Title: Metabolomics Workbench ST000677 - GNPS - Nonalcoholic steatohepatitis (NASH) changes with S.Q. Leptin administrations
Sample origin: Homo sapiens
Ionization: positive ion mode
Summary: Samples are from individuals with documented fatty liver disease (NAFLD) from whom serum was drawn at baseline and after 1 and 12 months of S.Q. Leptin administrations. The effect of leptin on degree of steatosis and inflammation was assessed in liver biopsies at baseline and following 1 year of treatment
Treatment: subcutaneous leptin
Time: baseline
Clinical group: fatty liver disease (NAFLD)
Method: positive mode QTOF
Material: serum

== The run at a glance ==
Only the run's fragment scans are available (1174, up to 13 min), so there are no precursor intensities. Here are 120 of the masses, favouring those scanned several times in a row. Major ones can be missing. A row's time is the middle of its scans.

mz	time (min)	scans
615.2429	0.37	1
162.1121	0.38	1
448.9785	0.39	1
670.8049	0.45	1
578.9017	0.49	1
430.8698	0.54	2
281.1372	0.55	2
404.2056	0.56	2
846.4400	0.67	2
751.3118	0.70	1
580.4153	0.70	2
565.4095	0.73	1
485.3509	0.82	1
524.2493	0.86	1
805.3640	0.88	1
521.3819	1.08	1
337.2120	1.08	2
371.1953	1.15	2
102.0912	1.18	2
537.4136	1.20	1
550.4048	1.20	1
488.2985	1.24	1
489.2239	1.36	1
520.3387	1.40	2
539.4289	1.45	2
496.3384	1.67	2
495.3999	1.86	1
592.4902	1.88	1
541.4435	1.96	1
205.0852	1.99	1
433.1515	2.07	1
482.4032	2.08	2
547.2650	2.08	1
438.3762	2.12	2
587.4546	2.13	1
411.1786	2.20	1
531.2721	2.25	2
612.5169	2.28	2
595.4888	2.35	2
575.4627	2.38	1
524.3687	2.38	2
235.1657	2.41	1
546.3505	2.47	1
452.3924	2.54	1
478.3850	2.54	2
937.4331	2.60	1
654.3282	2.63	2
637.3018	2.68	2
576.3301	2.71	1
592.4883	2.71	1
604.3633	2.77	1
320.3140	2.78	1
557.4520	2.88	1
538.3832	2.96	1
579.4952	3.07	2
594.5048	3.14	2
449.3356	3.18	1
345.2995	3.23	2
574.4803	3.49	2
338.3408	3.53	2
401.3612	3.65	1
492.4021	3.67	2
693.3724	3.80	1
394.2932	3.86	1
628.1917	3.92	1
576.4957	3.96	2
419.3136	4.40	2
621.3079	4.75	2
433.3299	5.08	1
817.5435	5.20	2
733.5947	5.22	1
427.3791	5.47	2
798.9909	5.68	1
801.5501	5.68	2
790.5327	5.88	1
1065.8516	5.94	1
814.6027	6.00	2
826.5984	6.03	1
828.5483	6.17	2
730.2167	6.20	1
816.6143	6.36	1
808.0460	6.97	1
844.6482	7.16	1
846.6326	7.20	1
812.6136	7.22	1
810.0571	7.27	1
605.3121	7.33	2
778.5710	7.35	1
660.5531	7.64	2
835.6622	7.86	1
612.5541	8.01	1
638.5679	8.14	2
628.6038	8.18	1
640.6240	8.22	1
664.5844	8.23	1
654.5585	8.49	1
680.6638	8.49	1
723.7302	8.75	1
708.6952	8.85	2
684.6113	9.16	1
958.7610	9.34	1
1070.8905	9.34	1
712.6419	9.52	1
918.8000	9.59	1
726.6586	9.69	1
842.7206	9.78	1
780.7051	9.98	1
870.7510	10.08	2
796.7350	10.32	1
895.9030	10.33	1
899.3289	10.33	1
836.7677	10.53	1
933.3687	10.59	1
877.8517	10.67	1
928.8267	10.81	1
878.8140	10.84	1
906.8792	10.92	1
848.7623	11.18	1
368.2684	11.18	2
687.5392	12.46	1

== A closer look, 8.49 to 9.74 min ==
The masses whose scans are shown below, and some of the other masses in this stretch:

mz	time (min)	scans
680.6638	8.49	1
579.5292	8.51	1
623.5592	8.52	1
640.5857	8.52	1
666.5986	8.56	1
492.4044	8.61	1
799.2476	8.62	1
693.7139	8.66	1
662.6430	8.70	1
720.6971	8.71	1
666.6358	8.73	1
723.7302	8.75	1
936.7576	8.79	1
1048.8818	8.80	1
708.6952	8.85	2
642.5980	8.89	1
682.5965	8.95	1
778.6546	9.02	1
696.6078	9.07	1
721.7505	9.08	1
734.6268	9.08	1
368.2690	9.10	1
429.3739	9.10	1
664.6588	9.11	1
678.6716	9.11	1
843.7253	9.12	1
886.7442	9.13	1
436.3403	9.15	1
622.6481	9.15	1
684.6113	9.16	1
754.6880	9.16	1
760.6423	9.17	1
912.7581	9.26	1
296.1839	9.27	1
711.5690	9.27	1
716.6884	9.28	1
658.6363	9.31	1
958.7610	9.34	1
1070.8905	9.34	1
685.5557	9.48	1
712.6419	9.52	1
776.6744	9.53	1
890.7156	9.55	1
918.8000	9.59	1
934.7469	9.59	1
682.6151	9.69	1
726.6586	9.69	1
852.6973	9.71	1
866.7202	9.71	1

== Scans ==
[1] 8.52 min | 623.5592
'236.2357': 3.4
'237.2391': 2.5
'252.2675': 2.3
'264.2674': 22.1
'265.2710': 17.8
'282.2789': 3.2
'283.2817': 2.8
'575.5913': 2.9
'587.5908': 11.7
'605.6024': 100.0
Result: Tentative composition C39H75O5+. Much of the strong signal is not assigned to this ion.

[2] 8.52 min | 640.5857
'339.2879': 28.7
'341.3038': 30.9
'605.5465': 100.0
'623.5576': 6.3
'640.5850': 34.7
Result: Ion formula C39H78NO5+; adduct and structure open.

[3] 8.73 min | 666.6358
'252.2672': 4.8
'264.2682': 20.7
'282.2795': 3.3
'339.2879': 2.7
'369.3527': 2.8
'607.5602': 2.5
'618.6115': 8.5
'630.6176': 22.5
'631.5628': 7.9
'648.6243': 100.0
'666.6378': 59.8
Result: Tentative composition C42H84NO4+. This scan alone may not settle the call.

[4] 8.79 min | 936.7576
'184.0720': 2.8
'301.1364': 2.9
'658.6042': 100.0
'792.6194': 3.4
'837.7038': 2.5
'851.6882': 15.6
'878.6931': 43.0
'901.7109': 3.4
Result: Tentative composition C59H102NO7+.
Fragment ions:
m/z 851.6882 C58H91O4+
m/z 658.6042 C47H78O+•

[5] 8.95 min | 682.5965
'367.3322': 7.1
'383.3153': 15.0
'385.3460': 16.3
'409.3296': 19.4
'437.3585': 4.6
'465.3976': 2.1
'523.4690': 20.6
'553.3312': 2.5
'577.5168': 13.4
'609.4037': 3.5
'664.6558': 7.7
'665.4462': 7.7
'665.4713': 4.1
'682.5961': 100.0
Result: Ion formula C41H80NO6+; adduct and structure open. This scan alone may not settle the call.

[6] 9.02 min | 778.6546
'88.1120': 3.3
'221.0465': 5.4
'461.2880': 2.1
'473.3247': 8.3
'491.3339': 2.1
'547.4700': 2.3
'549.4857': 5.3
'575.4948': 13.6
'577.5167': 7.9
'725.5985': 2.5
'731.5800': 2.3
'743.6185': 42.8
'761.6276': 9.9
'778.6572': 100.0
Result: Losses from the precursor: H2O + NH3 to 743.6185. By mass alone: 88.1120 C5H14N+.

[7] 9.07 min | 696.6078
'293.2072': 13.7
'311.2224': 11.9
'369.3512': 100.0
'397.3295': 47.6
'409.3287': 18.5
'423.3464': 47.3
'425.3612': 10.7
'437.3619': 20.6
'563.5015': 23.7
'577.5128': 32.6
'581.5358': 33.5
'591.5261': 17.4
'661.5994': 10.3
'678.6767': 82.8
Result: Tentative composition C42H82NO6+. This scan alone may not settle the call. (p = 0.73).
Fragment ions:
m/z 661.5994 C42H79NO4+•
m/z 563.5015 C36H67O4+
m/z 437.3619 C27H49O4+
m/z 425.3612 C26H49O4+
m/z 423.3464 C26H47O4+
m/z 397.3295 C24H45O4+
m/z 369.3512 C27H45+
m/z 311.2224 C18H31O4+

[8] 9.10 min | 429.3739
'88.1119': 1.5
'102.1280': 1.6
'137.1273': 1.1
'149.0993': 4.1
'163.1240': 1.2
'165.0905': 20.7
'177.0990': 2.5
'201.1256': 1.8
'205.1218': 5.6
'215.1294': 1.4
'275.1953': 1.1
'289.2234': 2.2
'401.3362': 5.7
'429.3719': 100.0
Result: By mass alone: 102.1280 C6H16N+, 88.1119 C5H14N+.

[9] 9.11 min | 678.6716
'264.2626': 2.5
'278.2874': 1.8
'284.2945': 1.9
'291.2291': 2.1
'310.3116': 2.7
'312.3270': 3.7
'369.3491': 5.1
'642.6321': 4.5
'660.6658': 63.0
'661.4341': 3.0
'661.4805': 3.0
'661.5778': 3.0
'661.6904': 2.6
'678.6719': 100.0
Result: Ranked ion formulas (unconfirmed): C44H88NO3+ 0.72. Under C44H88NO3+: assigned ions: 660.6658 C44H86NO2+, 312.3270 C20H42NO+, 310.3116 C20H40NO+. Losses from the precursor: H2O to 660.6658.

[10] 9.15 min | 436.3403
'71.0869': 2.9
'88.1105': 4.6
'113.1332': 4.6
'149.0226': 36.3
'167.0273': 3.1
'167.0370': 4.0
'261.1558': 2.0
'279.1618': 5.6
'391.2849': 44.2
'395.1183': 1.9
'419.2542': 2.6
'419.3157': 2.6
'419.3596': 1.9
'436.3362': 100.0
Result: Losses from the precursor: C2H7N to 391.2849. By mass alone: 113.1332 C8H17+.

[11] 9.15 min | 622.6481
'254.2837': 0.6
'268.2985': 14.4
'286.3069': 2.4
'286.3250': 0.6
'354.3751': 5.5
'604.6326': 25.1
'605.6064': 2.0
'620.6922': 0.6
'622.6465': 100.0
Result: Ion formula C41H84NO2+; adduct and structure open. This scan alone may not settle the call.

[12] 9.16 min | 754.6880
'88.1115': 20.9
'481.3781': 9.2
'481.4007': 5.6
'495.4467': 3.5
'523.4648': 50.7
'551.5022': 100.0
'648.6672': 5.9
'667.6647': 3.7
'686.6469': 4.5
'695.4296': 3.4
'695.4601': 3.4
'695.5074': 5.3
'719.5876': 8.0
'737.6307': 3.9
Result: Ion formula C46H92NO6+; adduct and structure open. This scan alone may not settle the call. (p = 0.96).
Fragment ions:
m/z 686.6469 C45H84NO3+
m/z 648.6672 C43H86NO2+
m/z 551.5022 C35H67O4+

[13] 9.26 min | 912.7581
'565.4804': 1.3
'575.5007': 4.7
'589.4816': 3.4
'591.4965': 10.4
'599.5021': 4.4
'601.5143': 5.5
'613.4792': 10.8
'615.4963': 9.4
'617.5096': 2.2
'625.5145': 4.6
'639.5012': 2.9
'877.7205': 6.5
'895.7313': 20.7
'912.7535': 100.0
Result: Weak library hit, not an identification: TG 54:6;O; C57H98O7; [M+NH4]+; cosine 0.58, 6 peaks.

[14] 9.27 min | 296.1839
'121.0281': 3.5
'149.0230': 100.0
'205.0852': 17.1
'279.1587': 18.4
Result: [M+NH4]+ of C16H22O4; probably Dibutyl phthalate, CCCCOC(=O)c1ccccc1C(=O)OCCCC or a near isomer. (p = 0.90). Likely class: Benzene and substituted derivatives.
Ranked candidates for C16H22O4 [M+NH4]+:
0.45 Dibutyl phthalate, CCCCOC(=O)c1ccccc1C(=O)OCCCC
0.03 Diisobutyl phthalate, CC(C)COC(=O)c1ccccc1C(=O)OCC(C)C
0.52 other
Fragment ions:
m/z 279.1587 C16H23O4+ (loss of NH3)
m/z 149.0230 C8H5O3+

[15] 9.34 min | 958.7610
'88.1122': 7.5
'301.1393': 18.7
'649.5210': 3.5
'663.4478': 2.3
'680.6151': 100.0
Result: Tentative composition C56H105NNaO9+. Another ion of the same compound would help confirm this. (p = 0.70).
Fragment ions:
m/z 88.1122 C5H14N+

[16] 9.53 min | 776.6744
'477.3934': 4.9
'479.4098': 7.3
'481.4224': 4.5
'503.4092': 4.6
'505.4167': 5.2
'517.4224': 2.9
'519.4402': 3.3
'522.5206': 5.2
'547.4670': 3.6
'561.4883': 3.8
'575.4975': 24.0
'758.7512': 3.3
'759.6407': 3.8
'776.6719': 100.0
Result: Ion formula C48H90NO6+; adduct and structure open.

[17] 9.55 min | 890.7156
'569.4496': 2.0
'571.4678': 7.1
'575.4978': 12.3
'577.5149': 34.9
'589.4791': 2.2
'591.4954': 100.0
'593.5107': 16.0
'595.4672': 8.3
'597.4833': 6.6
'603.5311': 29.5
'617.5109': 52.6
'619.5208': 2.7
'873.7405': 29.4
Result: Tentative composition C57H94NO6+.

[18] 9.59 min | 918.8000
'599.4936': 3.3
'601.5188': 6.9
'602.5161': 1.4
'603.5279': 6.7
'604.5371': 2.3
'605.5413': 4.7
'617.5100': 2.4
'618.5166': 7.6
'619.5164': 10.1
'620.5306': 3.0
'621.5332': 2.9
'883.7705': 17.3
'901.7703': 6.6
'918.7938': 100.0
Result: Tentative composition C57H106NO7+. The selected precursor is its M+2 isotope peak.

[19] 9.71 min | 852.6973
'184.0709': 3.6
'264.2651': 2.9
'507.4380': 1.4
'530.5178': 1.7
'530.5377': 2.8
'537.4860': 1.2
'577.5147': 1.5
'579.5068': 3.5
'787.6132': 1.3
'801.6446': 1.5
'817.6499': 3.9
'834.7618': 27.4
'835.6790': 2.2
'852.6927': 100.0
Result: Tentative composition C54H92NO6+. The selected precursor is its M+2 isotope peak.

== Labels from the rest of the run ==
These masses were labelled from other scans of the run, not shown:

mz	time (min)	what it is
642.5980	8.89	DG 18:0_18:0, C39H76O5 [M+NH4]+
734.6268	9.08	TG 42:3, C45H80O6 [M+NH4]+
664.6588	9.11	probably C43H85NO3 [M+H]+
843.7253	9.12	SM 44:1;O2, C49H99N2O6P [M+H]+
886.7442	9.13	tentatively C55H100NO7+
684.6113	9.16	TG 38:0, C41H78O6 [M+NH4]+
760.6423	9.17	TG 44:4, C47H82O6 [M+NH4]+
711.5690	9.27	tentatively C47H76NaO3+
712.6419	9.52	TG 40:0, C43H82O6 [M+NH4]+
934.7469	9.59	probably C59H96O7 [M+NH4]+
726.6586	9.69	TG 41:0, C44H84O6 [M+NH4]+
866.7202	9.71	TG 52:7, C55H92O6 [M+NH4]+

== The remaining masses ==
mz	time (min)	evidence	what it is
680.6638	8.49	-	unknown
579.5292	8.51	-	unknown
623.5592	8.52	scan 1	tentatively C39H75O5+ (the spectrum may be mixed)
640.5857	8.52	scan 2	probably C39H78NO5+
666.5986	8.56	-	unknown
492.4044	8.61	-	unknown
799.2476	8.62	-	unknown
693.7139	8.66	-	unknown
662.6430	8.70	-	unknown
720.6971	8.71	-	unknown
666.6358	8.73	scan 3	tentatively C42H84NO4+
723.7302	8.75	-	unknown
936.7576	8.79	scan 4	tentatively C59H102NO7+
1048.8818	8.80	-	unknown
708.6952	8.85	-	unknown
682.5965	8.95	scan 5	probably C41H80NO6+
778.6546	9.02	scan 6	unknown
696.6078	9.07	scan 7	tentatively C42H82NO6+
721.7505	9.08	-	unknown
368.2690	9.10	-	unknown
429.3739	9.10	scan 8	unknown
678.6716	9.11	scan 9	unknown
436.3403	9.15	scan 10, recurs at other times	unknown (perhaps background, or a peak's tail)
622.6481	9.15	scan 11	probably C41H84NO2+
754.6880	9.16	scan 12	probably C46H92NO6+
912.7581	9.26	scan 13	unknown
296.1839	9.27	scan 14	likely Dibutyl phthalate or an isomer, C16H22O4 [M+NH4]+, usually a lab contaminant
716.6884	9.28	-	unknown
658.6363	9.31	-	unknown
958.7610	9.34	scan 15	tentatively C56H105NNaO9+
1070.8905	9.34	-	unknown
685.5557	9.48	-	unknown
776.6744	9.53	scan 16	probably C48H90NO6+
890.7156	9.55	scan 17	perhaps an isotope peak of C57H94NO6+
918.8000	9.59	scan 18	perhaps an isotope peak of C57H106NO7+
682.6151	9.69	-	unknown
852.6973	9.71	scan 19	perhaps an isotope peak of C54H92NO6+